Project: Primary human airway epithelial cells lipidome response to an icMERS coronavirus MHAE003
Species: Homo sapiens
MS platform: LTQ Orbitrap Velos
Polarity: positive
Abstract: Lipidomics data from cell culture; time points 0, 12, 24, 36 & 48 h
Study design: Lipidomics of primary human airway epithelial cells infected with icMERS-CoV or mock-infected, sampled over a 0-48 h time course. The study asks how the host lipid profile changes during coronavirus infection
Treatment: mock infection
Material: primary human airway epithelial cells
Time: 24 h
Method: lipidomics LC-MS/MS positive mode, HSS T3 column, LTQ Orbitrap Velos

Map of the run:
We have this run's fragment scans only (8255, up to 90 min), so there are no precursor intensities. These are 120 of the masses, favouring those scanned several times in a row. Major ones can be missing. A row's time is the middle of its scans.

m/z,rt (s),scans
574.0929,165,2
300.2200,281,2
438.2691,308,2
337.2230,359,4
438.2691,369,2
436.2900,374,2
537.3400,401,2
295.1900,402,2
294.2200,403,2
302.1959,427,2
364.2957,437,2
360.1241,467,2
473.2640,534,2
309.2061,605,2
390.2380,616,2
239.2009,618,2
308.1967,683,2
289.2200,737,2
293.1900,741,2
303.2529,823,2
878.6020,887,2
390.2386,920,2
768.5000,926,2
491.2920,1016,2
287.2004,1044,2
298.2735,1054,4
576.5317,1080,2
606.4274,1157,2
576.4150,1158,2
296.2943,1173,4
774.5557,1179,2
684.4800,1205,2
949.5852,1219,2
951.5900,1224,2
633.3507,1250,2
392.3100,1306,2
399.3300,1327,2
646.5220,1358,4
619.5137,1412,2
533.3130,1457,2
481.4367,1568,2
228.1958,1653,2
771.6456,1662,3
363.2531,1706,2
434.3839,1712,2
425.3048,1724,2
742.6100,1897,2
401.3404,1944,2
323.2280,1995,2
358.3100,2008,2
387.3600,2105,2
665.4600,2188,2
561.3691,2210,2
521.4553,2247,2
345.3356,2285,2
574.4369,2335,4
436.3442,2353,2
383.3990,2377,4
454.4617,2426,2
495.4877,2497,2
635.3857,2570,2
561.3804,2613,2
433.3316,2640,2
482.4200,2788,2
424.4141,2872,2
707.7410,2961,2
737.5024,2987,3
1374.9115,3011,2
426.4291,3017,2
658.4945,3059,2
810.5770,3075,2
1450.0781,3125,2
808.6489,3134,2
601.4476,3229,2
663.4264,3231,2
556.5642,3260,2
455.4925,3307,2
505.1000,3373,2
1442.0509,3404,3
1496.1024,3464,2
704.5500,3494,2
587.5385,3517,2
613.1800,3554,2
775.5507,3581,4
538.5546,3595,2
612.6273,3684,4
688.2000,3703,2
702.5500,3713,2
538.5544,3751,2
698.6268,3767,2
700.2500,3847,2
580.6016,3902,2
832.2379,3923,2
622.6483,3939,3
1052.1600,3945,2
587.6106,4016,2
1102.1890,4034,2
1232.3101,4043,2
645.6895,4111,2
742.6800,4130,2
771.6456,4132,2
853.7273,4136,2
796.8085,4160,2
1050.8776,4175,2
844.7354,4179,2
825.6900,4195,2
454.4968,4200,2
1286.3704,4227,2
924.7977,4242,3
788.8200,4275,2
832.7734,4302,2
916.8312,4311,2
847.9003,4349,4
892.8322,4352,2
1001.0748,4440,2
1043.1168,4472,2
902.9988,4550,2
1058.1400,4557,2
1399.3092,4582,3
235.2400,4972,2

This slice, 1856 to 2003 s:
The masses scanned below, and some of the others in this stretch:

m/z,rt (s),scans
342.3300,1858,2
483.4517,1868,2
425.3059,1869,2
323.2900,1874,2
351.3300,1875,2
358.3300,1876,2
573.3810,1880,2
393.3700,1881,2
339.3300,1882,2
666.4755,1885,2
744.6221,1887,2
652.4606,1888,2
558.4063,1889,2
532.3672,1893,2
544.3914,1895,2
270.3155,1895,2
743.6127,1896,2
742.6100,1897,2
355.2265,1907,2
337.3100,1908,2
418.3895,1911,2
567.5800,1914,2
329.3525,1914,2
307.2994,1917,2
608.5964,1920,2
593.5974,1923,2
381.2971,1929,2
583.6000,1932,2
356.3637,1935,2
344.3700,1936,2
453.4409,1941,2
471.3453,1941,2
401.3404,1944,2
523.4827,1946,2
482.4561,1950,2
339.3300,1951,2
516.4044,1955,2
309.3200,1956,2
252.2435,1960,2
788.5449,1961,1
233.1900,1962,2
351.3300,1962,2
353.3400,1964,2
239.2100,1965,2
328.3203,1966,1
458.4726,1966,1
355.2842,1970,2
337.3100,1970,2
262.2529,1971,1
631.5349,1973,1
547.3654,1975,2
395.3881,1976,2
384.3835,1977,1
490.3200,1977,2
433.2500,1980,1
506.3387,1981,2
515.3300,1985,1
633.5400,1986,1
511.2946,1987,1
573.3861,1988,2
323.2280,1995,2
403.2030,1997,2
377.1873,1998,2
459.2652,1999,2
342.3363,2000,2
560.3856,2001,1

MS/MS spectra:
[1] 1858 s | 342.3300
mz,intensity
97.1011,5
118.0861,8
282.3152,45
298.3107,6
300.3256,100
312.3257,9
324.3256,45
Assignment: Low-mass fragments fit 118.0861 C5H12NO2+, 97.1011 C7H13+. No confident formula. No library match.

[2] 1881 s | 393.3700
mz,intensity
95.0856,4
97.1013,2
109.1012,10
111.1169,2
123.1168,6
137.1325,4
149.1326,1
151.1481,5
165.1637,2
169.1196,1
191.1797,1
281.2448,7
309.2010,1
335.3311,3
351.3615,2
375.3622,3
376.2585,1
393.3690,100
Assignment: Mass differences fit C2H2O to 351.3615. Low-mass fragments fit 165.1637 C12H21+, 151.1481 C11H19+, 149.1326 C11H17+, 137.1325 C10H17+, 123.1168 C9H15+, 111.1169 C8H15+, 109.1012 C8H13+, 97.1013 C7H13+, 95.0856 C7H11+. No confident formula. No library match.

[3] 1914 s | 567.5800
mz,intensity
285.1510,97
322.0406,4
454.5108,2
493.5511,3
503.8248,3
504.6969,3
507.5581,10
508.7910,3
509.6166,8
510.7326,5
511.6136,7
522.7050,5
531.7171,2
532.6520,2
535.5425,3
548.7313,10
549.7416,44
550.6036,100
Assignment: The ion is C36H75N2O2+. This scan alone may not settle the call. Much of the strong signal is not assigned to this ion.

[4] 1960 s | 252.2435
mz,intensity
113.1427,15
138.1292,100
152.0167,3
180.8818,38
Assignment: Ion formula probably C15H30N3+. This scan alone may not settle the call.

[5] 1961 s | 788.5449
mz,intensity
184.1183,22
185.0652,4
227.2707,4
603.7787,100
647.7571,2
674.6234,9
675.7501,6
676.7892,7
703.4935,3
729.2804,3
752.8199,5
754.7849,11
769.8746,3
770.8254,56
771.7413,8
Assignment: Ion formula probably C42H79NO10P+. This scan alone may not settle the call. Much of the strong signal is not assigned to this ion.

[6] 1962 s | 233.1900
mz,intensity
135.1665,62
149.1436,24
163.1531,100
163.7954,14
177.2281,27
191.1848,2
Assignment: The ion is C16H25O+. This scan alone may not settle the call. Much of the strong signal is not assigned to this ion.

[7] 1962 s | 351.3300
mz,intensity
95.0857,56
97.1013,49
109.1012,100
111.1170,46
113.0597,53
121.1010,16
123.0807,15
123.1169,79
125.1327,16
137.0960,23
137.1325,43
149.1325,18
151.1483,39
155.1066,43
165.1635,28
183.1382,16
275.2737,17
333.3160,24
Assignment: Low-mass fragments fit 151.1483 C11H19+, 149.1325 C11H17+, 137.1325 C10H17+, 125.1327 C9H17+, 123.1169 C9H15+, 123.0807 C8H11O+, 121.1010 C9H13+, 111.1170 C8H15+, 109.1012 C8H13+, 97.1013 C7H13+, 95.0857 C7H11+. No confident formula. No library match.

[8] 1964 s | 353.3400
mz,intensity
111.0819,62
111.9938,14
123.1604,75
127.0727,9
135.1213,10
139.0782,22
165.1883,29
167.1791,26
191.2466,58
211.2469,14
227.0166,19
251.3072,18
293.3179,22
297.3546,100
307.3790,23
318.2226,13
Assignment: Mass differences fit C2H4O2 to 293.3179. Low-mass fragments fit 167.1791 C12H23+. No confident formula. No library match.

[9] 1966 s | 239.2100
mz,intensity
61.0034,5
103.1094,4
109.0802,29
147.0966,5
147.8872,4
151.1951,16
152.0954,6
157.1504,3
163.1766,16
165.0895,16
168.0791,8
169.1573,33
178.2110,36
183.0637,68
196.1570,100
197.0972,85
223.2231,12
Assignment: The ion is C14H27N2O+. This scan alone may not settle the call. Much of the strong signal is not assigned to this ion.

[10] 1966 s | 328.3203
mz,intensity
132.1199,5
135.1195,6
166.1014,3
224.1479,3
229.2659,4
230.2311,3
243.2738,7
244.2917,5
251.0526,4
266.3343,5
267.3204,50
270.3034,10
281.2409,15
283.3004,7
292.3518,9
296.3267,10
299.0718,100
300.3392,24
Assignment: Ion formula probably C20H42NO2+. Much of the strong signal is not assigned to this ion.

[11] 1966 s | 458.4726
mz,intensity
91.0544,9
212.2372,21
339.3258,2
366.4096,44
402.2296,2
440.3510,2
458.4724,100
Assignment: Likely benzyl-didodecyl-methylazanium, CCCCCCCCCCCC[N+](C)(CCCCCCCCCCCC)Cc1ccccc1 or a close isomer (C32H60N, [M]+). Likely class: Benzene and substituted derivatives.
Peak formulas, by exact mass: 91.0544 C7H7+ | 212.2372 C14H30N+ | 366.4096 C25H52N+ (loss of C7H8) | 458.4724 precursor

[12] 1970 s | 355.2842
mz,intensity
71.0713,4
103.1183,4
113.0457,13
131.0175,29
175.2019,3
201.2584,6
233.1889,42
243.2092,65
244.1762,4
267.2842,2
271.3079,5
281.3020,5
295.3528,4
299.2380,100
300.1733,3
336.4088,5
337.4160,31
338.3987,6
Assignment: Ion formula probably C21H39O4+.

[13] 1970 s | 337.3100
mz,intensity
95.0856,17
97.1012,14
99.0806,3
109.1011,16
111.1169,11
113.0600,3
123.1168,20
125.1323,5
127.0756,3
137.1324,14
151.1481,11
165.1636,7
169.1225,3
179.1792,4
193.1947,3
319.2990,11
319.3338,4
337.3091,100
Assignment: The ion is C22H41O2+.
Peak formulas, by exact mass: 95.0856 C7H11+ | 97.1012 C7H13+ | 99.0806 C6H11O+ | 109.1011 C8H13+ | 111.1169 C8H15+ | 113.0600 C6H9O2+ | 123.1168 C9H15+ | 125.1323 C9H17+ | 127.0756 C7H11O2+ | 137.1324 C10H17+ | 151.1481 C11H19+ | 165.1636 C12H21+ | 169.1225 C10H17O2+ | 179.1792 C13H23+ | 193.1947 C14H25+ | 319.2990 C22H39O+ (loss of H2O) | 337.3091 precursor

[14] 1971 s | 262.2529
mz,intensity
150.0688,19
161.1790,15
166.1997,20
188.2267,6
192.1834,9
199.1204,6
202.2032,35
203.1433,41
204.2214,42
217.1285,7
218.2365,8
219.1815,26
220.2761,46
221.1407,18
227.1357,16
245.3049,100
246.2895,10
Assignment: Ion formula probably C18H32N+. This scan alone may not settle the call. Much of the strong signal is not assigned to this ion.

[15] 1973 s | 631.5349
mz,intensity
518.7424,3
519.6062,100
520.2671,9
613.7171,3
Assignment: Likely inorganic or metal-containing ion. This scan alone may not settle the call.

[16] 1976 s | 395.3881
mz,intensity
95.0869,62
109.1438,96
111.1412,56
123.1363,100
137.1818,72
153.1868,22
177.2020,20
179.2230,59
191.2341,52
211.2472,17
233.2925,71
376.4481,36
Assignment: The ion is C26H51O2+. This scan alone may not settle the call. Much of the strong signal is not assigned to this ion.

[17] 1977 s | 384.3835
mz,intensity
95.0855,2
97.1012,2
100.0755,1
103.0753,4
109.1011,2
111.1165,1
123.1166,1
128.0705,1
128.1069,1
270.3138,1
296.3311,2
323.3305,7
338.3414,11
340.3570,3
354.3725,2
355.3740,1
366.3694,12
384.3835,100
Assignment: Ion C24H50NO2+, likely [M+H]+ of C24H49NO2; structure open.
Peak formulas, by exact mass: 95.0855 C7H11+ | 97.1012 C7H13+ | 100.0755 C5H10NO+ | 103.0753 C5H11O2+ | 109.1011 C8H13+ | 111.1165 C8H15+ | 123.1166 C9H15+ | 128.1069 C7H14NO+ | 270.3138 C18H40N+ | 296.3311 C20H42N+ (loss of C4H8O2) | 323.3305 C22H43O+ (loss of C2H7NO) | 338.3414 C22H44NO+ (loss of C2H6O) | 340.3570 C22H46NO+ (loss of C2H4O) | 354.3725 C23H48NO+ (loss of CH2O) | 384.3835 precursor
Candidates for C24H49NO2 [M+H]+, with the chance of each: 6-hydroxy-N-octadecylhexanamide, CCCCCCCCCCCCCCCCCCNC(=O)CCCCCO: 16% | NAE 22:0, CCCCCCCCCCCCCCCCCCCCCC(=O)NCCO: 10% | 2-[2-hydroxyethyl(icos-1-enyl)amino]ethanol, CCCCCCCCCCCCCCCCCCC=CN(CCO)CCO: 9% | 4-methyl-2-(octadecylamino)pentanoic acid, CCCCCCCCCCCCCCCCCCNC(CC(C)C)C(=O)O: 7% | not listed: 58%

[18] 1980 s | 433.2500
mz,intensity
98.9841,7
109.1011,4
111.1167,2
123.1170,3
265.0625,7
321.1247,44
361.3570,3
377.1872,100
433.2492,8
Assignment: Ion C25H38O4P+, likely [M+H]+ of C25H37O4P; structure open.
Peak formulas, by exact mass: 98.9841 H4O4P+ | 265.0625 C13H14O4P+ | 321.1247 C17H22O4P+ | 377.1872 C21H30O4P+ (loss of C4H8) | 433.2492 precursor

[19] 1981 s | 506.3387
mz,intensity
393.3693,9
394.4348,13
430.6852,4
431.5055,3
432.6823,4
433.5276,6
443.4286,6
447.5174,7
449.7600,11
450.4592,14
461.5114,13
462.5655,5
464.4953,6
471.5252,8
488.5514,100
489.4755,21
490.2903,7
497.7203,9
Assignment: Ion formula probably C29H49NO4P+. This ion alone may not settle the call. Much of the strong signal is not assigned to this ion.

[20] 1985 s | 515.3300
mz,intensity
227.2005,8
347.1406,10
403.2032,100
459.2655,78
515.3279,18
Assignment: Ion C31H48O4P+, likely [M+H]+ of C31H47O4P; structure open. This scan alone may not settle the call.
Peak formulas, by exact mass: 347.1406 C19H24O4P+ | 403.2032 C23H32O4P+ | 459.2655 C27H40O4P+ (loss of C4H8) | 515.3279 precursor

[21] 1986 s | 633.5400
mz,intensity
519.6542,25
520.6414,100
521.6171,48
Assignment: Likely inorganic or metal-containing ion.

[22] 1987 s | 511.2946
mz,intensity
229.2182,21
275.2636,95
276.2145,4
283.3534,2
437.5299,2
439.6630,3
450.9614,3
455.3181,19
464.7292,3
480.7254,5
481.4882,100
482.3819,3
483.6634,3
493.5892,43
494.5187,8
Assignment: Ion formula probably C29H45NaO4P+. This ion alone may not settle the call.

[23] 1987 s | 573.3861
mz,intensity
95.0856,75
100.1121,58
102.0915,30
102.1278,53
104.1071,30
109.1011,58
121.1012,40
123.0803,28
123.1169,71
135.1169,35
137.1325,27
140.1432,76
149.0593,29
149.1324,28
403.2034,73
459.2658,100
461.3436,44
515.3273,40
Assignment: Low-mass fragments fit 149.1324 C11H17+, 140.1432 C9H18N+, 137.1325 C10H17+, 135.1169 C10H15+, 123.1169 C9H15+, 121.1012 C9H13+, 109.1011 C8H13+, 104.1071 C5H14NO+, 102.1278 C6H16N+, 100.1121 C6H14N+, 95.0856 C7H11+. No confident formula. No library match.

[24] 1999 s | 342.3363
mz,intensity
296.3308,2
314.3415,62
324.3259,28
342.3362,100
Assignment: Ion C21H44NO2+, likely [M+H]+ of C21H43NO2; structure open.
Peak formulas, by exact mass: 314.3415 C20H44NO+ (loss of CO) | 324.3259 C21H42NO+ (loss of H2O) | 342.3362 precursor

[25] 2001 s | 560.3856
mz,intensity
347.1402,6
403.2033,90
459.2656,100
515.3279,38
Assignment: Mass differences fit C2H7N to 515.3279. Tentative formulas, best first: C33H55NO4P+ 0.20. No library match.

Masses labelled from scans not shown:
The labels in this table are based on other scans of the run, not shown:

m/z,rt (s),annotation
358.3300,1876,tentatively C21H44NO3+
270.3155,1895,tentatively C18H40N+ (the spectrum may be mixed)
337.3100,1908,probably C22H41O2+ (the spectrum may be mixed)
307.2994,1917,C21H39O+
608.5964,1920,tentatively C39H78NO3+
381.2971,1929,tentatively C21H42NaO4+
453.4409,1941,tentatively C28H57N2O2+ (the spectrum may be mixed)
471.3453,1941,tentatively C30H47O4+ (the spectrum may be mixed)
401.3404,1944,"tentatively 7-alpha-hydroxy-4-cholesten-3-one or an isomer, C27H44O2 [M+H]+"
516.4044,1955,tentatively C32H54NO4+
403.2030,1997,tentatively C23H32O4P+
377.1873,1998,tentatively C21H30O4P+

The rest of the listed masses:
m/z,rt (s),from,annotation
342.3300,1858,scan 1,unknown
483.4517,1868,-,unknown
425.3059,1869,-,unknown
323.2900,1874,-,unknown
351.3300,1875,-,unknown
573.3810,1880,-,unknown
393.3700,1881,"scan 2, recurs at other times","unknown (perhaps background, or a peak's tail)"
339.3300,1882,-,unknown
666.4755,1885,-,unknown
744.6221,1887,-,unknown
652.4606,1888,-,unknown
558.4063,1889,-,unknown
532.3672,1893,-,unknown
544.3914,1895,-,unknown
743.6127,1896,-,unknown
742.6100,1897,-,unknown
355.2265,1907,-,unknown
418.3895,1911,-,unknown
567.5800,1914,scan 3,probably C36H75N2O2+ (the spectrum may be mixed)
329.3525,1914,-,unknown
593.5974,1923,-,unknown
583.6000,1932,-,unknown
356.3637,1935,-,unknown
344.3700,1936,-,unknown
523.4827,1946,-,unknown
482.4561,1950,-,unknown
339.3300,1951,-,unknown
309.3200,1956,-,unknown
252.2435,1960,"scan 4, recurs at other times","tentatively C15H30N3+ (perhaps background, or a peak's tail)"
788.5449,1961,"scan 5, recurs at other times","tentatively C42H79NO10P+ (the spectrum may be mixed) (perhaps background, or a peak's tail)"
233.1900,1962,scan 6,probably C16H25O+ (the spectrum may be mixed)
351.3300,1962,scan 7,unknown
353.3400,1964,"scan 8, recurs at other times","unknown (perhaps background, or a peak's tail)"
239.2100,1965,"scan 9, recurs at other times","probably C14H27N2O+ (the spectrum may be mixed) (perhaps background, or a peak's tail)"
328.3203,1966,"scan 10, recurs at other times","tentatively C20H42NO2+ (the spectrum may be mixed) (perhaps background, or a peak's tail)"
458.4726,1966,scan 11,"likely benzyl-didodecyl-methylazanium or an isomer, C32H60N [M]+, usually a lab contaminant"
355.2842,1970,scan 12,tentatively C21H39O4+
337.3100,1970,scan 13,C22H41O2+
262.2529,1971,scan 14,tentatively C18H32N+ (the spectrum may be mixed)
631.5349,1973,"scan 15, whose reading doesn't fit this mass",unknown
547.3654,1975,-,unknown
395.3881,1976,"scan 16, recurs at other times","probably C26H51O2+ (the spectrum may be mixed) (perhaps background, or a peak's tail)"
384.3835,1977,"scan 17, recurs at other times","probably C24H49NO2 [M+H]+ (perhaps background, or a peak's tail)"
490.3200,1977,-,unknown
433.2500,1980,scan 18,probably C25H37O4P [M+H]+
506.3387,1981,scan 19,tentatively C29H49NO4P+ (the spectrum may be mixed)
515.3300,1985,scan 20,probably C31H47O4P [M+H]+
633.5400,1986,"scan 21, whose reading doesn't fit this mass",unknown
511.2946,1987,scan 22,tentatively C29H45NaO4P+
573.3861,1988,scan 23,unknown
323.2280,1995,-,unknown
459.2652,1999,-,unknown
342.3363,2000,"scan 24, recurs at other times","probably C21H43NO2 [M+H]+ (perhaps background, or a peak's tail)"
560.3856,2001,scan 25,unknown